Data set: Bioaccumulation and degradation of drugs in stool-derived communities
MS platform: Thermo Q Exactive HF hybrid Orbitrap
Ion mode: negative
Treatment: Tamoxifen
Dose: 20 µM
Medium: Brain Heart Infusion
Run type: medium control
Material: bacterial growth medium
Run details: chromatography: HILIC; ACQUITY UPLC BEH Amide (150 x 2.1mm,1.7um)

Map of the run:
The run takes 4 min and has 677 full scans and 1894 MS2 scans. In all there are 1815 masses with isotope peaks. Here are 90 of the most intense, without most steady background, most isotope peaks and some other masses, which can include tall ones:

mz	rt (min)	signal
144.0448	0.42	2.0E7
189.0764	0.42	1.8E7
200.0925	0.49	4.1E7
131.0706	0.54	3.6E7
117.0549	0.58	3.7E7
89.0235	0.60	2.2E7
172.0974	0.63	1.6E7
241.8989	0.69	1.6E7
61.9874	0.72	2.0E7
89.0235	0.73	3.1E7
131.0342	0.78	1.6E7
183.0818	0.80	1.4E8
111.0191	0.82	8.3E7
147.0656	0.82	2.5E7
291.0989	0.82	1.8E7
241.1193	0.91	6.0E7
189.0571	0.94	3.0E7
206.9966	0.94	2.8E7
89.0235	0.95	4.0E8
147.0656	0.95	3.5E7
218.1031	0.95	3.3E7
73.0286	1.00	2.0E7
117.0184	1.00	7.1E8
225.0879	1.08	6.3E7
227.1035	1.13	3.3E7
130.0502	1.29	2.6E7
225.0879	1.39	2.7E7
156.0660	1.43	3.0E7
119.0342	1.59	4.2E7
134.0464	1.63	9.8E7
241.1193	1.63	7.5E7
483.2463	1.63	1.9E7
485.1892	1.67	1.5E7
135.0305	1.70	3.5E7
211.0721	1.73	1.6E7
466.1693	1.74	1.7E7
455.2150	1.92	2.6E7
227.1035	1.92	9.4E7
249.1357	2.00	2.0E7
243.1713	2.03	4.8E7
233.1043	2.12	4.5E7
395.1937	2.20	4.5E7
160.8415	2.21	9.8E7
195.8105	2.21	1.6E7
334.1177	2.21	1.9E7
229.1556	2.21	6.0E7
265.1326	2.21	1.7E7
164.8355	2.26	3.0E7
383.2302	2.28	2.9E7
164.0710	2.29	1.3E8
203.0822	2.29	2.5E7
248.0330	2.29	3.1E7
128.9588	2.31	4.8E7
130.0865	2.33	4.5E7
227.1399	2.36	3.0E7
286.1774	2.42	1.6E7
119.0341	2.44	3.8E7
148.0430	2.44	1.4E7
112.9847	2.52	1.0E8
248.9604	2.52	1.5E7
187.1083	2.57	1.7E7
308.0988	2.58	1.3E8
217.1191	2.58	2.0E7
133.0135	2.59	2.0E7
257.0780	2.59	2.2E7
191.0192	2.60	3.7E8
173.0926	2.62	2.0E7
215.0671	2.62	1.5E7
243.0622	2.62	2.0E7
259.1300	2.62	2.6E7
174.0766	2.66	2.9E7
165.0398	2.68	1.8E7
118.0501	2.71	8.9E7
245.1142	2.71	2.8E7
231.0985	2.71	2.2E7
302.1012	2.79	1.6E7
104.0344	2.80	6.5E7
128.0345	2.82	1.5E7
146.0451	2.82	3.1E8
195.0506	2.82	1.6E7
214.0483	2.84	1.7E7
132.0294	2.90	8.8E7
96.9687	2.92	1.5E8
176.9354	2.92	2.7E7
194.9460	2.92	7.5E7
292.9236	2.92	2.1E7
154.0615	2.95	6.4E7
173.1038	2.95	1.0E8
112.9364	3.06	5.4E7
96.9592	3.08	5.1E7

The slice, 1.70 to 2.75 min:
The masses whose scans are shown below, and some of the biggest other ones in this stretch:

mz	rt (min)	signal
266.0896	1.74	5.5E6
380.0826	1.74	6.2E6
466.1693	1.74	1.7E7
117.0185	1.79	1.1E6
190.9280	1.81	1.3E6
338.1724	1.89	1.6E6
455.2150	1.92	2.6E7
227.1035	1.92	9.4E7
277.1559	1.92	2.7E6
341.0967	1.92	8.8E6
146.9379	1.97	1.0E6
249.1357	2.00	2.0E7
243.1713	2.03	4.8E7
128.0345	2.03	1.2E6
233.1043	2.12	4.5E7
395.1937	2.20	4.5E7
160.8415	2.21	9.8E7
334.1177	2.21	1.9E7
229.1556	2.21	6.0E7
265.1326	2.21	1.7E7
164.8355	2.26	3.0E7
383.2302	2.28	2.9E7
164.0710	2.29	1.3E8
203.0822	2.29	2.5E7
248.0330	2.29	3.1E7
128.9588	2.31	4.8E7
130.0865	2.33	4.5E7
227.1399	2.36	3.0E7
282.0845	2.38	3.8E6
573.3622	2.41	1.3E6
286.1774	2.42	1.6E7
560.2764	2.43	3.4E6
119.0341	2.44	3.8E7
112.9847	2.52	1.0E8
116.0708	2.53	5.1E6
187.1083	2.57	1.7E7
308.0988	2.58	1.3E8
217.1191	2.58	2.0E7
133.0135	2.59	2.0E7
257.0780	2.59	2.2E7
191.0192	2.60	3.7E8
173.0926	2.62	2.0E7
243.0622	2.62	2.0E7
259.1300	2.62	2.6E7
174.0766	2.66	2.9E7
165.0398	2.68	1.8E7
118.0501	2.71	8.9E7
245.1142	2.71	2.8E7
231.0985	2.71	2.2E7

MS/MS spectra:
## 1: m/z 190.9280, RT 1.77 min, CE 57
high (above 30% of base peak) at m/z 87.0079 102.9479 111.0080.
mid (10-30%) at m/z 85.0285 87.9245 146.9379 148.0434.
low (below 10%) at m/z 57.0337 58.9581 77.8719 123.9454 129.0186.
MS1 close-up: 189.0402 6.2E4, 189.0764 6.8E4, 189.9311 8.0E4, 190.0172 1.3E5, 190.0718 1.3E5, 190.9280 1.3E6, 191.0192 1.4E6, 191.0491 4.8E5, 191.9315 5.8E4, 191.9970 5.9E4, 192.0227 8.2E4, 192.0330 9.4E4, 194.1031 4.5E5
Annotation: Reads as inorganic or metal-containing ion. Confidence 0.80. The spectrum may be mixed.

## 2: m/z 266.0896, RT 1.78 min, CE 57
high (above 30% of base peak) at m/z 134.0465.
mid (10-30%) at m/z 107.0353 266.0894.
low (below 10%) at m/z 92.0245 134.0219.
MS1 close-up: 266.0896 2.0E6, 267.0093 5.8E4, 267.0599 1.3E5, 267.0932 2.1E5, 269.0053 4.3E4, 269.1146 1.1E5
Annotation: [M-H]- of C10H13N5O4, probably Adenosine, Nc1ncnc2c1ncn2C1OC(CO)C(O)C1O. Confidence 0.78.
Assigned peaks:
266.0894: precursor
134.0465: C5H4N5- deprotonated adenine
92.0245: C4H2N3- (C6H10N2O4 lost)
Structure candidates for C10H13N5O4 [M-H]-, most likely first:
0.78 Adenosine, Nc1ncnc2c1ncn2C1OC(CO)C(O)C1O
0.22 other

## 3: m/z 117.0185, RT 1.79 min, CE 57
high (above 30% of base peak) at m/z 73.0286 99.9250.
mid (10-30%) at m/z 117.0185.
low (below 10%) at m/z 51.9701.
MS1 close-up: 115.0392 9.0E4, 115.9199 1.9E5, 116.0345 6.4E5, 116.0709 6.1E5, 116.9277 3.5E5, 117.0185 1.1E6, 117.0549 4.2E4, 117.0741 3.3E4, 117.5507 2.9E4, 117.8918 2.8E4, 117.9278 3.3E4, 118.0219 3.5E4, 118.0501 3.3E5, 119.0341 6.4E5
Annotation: Ion formula C4H5O4-; adduct and structure open. This scan alone may not settle the call.

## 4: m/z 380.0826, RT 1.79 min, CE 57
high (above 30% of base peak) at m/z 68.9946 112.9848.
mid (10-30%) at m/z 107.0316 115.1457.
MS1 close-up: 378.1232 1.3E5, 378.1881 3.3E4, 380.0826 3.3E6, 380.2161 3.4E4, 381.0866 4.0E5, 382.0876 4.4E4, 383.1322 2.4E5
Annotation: Appears at about the same time as scan 2, and together they fit one molecule, C10H13N5O4, as [M-H]- there and [M+CF3COO]- here. [M+CF3COO]- of C10H13N5O4, probably Adenosine, Nc1ncnc2c1ncn2C1OC(CO)C(O)C1O. Another ion of the same compound would help confirm this. Confidence 0.73.
Assigned peaks:
112.9848: C2F3O2-
107.0316: C4H5F2O-
68.9946: CF3-

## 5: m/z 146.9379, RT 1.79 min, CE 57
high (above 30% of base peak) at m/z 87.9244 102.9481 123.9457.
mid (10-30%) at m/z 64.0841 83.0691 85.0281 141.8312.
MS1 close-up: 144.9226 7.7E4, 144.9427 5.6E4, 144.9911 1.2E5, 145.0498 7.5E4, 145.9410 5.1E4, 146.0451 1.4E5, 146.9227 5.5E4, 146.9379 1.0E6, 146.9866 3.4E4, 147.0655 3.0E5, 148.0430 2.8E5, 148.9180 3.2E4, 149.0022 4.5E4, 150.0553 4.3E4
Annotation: Probably not a sample metabolite as such: iron adduct ion, FeC2H3O4-. Confidence 0.96.

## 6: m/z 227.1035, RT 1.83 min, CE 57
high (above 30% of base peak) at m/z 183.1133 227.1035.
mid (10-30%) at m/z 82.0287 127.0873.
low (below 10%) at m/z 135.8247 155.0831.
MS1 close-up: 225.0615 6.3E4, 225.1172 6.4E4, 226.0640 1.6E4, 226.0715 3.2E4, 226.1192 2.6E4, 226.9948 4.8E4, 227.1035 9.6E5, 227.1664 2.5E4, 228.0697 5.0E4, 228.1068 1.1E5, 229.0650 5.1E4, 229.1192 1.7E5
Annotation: [M-H]- of C10H16N2O4; probably Pyroglutamylvaline, CC(C)C(NC(=O)C1CCC(=O)N1)C(=O)O or a near isomer. Confidence 0.84. Likely class: Carboxylic acids and derivatives.
Assigned peaks:
227.1035: precursor
183.1133: C9H15N2O2- (CO2 lost)
155.0831: C7H11N2O2- (C3H4O2 lost)
127.0873: C6H11N2O- (C4H4O3 lost)
82.0287: C4H4NO- (C6H11NO3 lost)

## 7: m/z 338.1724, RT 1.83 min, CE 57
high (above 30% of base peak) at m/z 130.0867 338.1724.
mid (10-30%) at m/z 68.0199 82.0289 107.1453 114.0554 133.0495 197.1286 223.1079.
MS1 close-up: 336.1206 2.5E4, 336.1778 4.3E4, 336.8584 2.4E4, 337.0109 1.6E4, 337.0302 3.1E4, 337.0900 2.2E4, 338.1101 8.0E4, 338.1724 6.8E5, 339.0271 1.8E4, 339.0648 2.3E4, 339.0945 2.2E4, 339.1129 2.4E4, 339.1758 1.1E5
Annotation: Likely formula C16H25N3O5 ([M-H]-, ion C16H24N3O5-). This scan alone may not settle the call. Confidence 0.83.
Assigned peaks:
338.1724: precursor
223.1079: C11H15N2O3- (C5H9NO2 lost)
197.1286: C10H17N2O2- (C6H7NO3 lost)
133.0495: C5H9O4-
130.0867: C6H12NO2-
114.0554: C5H8NO2-
82.0289: C4H4NO-
Structure candidates for C16H25N3O5 [M-H]-, most likely first:
0.06 CCC(C)C(NC(=O)C1CCCN1C(=O)C1CCC(=O)N1)C(=O)O (in silico)
0.04 CC(C)CC(NC(=O)C1CCCN1C(=O)C1CCC(=O)N1)C(=O)O (in silico)
0.90 other

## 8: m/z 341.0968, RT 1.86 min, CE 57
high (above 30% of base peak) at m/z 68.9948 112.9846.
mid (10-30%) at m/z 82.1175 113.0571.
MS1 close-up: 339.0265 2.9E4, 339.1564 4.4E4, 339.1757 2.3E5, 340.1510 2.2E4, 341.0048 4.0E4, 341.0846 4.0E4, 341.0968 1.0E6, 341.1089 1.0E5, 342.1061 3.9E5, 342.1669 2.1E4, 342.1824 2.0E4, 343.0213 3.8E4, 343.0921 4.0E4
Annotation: Appears at about the same time as scan 6, and together they fit one molecule, C10H16N2O4, as [M-H]- there and [M+CF3COO]- here. [M+CF3COO]- of C10H16N2O4; probably Pyroglutamylvaline, CC(C)C(NC(=O)C1CCC(=O)N1)C(=O)O or a near isomer. Confidence 0.79. Likely class: Carboxylic acids and derivatives. Another ion of the same compound would help confirm this.
Assigned peaks:
113.0571: C4H8F3-
112.9846: C2F3O2-
68.9948: CF3-

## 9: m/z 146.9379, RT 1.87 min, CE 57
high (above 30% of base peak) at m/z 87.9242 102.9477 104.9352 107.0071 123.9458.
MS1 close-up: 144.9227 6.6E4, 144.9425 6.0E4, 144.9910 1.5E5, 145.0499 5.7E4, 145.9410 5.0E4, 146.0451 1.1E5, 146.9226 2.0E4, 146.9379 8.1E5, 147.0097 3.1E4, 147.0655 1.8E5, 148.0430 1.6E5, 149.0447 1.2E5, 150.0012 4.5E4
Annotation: Reads as inorganic or metal-containing ion. Confidence 0.65.

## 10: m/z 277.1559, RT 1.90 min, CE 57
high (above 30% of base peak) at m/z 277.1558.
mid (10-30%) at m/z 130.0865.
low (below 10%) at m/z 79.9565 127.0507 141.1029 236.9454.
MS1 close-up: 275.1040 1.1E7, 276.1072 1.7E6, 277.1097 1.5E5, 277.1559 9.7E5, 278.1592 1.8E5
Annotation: Tentatively H-Phe-Leu-OH, CC(C)CC(NC(=O)C(N)Cc1ccccc1)C(=O)O or a related isomer (C15H22N2O3, [M-H]-). Confidence 0.59. Likely class: Carboxylic acids and derivatives.
Assigned peaks:
277.1558: precursor
141.1029: C7H13N2O- (C8H8O2 lost)
130.0865: C6H12NO2- (C9H9NO lost)
127.0507: C5H7N2O2- (C10H14O lost)
Structure candidates for C15H22N2O3 [M-H]-, most likely first:
0.15 H-Phe-Leu-OH, CC(C)CC(NC(=O)C(N)Cc1ccccc1)C(=O)O
0.13 Phenylalanylisoleucine, CCC(C)C(NC(=O)C(N)Cc1ccccc1)C(=O)O
0.72 other

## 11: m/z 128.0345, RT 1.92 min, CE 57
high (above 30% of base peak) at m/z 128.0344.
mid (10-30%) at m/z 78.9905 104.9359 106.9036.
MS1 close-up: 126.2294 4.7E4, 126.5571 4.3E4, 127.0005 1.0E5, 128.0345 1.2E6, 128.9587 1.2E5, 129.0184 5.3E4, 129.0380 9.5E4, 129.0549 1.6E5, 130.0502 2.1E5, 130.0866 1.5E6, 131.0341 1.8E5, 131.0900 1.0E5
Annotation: Tentative composition C5H6NO3-.

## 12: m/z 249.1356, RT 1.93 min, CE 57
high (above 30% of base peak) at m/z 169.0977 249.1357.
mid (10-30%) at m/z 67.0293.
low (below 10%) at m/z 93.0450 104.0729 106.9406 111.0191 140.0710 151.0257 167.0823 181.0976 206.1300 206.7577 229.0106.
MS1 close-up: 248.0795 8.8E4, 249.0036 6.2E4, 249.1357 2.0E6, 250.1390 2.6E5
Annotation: Tentatively Cyclo(histidyl-leucyl), CC(C)CC1NC(=O)C(Cc2cnc[nH]2)NC1=O or a related isomer (C12H18N4O2, [M-H]-). Confidence 0.66. Likely class: Carboxylic acids and derivatives.
Assigned peaks:
249.1357: precursor
206.1300: C11H16N3O- (HNCO lost)
169.0977: C8H13N2O2- (C4H4N2 lost)
167.0823: C8H11N2O2- (C4H6N2 lost)
151.0257: C5H3N4O2- (C7H14 lost)
140.0710: C7H10NO2- (C5H7N3 lost)
111.0191: C4H3N2O2- (C8H14N2 lost)
93.0450: C5H5N2- (C7H12N2O2 lost)
67.0293: C3H3N2- (C9H14N2O2 lost)

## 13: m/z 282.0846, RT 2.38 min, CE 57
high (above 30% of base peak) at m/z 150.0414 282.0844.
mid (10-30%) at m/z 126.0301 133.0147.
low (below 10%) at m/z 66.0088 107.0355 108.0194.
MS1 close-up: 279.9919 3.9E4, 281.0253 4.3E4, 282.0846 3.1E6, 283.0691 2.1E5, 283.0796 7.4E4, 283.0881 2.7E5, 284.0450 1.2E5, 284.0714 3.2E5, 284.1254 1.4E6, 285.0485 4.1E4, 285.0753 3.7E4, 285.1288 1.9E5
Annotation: Tentative composition C15H12N3O3-. May be an in-source fragment. Confidence 0.86.
Assigned peaks:
282.0844: precursor
126.0301: C4H4N3O2- (C11H8O lost)
108.0194: C4H2N3O- (C11H10O2 lost)

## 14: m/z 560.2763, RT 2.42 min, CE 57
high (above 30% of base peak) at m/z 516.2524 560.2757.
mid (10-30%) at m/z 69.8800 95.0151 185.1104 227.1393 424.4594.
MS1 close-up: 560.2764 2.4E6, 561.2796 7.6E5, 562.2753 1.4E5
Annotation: Candidate ion formulas, none certain: C30H43NO7P-, score 0.26. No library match.

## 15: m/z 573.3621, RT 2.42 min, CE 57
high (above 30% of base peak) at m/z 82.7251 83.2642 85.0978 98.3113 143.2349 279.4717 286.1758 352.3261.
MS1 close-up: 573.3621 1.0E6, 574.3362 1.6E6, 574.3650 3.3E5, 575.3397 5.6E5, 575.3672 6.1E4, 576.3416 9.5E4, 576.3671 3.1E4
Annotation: Tentative composition C26H49N6O8-. Another ion of the same compound would help confirm this. Much of the strong signal is not assigned to this ion.

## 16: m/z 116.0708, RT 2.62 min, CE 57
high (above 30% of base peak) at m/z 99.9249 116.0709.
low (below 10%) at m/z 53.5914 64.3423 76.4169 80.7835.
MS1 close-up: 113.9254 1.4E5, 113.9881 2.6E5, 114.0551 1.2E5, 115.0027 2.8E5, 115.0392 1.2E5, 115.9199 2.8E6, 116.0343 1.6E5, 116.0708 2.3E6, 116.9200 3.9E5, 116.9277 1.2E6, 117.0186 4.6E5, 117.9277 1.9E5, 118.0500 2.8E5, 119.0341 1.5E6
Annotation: Ion formula C5H10NO2-; adduct and structure open. This scan alone may not settle the call. The spectrum may be mixed.

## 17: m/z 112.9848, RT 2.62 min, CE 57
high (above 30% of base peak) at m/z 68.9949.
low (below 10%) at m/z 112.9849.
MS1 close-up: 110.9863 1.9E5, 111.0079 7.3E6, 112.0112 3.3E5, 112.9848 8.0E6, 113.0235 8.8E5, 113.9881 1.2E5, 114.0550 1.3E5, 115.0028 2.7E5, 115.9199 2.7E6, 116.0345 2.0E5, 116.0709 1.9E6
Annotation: [M-H]- of C2HF3O2, probably Trifluoroacetic acid, O=C(O)C(F)(F)F. Confidence 0.82. Likely class: Carboxylic acids and derivatives.
Assigned peaks:
112.9849: precursor
68.9949: CF3- (CO2 lost)
Structure candidates for C2HF3O2 [M-H]-, most likely first:
0.82 Trifluoroacetic acid, O=C(O)C(F)(F)F
0.18 other

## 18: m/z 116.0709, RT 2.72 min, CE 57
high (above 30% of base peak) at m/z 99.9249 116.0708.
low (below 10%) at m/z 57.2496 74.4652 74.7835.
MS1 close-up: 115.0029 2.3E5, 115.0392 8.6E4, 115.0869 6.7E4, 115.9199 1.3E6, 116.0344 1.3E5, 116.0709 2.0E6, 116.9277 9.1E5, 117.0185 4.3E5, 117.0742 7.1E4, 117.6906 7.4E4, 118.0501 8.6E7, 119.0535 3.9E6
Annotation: Ion formula C5H10NO2-; adduct and structure open. This scan alone may not settle the call.

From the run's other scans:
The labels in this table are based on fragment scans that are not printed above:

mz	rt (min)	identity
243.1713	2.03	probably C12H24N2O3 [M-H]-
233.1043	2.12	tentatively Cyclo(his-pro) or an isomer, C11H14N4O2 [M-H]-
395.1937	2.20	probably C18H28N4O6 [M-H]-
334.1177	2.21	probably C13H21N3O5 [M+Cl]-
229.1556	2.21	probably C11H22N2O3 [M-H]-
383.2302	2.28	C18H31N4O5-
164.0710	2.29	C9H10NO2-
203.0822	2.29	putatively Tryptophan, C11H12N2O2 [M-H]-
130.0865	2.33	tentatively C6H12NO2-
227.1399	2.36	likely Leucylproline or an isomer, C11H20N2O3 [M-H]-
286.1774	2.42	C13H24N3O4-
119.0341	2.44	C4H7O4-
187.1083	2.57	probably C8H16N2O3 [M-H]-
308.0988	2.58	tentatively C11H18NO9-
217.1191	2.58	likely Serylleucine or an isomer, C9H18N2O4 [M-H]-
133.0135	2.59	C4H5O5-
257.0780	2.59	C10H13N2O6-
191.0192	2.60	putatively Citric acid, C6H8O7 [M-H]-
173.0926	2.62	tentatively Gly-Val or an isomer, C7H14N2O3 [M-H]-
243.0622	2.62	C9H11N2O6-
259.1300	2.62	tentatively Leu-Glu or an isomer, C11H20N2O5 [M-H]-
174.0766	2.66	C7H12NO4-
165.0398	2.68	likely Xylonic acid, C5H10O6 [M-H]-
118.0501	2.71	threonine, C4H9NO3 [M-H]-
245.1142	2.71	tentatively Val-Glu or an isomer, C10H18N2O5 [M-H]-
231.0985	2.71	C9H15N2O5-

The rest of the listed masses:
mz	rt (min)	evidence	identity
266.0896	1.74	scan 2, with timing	probably [M-H]- of the molecule that gives 380.0826 (likely Adenosine)
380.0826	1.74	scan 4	likely Adenosine, C10H13N5O4 [M+CF3COO]-
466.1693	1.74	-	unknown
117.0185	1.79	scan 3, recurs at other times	probably C4H5O4- (perhaps background, or a peak's tail)
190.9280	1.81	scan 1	probably an inorganic or metal-containing ion
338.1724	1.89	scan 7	probably C16H25N3O5 [M-H]-
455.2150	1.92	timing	probably [2M-H]- of the molecule that gives 227.1035 (likely Pyroglutamylvaline or an isomer)
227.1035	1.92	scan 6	likely Pyroglutamylvaline or an isomer, C10H16N2O4 [M-H]-
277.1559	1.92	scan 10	tentatively H-Phe-Leu-OH or an isomer, C15H22N2O3 [M-H]-
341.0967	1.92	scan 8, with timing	probably [M+CF3COO]- of the molecule that gives 227.1035 (likely Pyroglutamylvaline or an isomer)
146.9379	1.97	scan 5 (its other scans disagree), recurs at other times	probably an iron adduct ion (perhaps background, or a peak's tail)
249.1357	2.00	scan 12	tentatively Cyclo(histidyl-leucyl) or an isomer, C12H18N4O2 [M-H]-
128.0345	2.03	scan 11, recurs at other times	tentatively C5H6NO3- (perhaps background, or a peak's tail)
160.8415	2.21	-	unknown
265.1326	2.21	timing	probably [M+Cl]- of the molecule that gives 229.1556 (C11H22N2O3)
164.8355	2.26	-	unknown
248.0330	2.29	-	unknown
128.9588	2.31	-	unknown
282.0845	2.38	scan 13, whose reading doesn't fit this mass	unknown
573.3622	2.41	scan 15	tentatively C26H49N6O8- (the spectrum may be mixed)
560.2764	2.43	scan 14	unknown
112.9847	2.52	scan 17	likely Trifluoroacetic acid, C2HF3O2 [M-H]-, usually a lab contaminant
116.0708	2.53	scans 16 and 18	probably C5H10NO2- (the spectrum may be mixed)

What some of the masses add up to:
- At 1.74 min, 2 masses probably come from one molecule, likely Adenosine (C10H13N5O4): 380.0826 [M+CF3COO]- and 266.0896 [M-H]-.
- At 1.92 min, 3 masses probably come from one molecule, likely Pyroglutamylvaline or an isomer (C10H16N2O4): 227.1035 [M-H]-, 341.0967 [M+CF3COO]- and 455.2150 [2M-H]-.
- At 2.21 min, 2 masses probably come from one molecule, C11H22N2O3: 229.1556 [M-H]- and 265.1326 [M+Cl]-.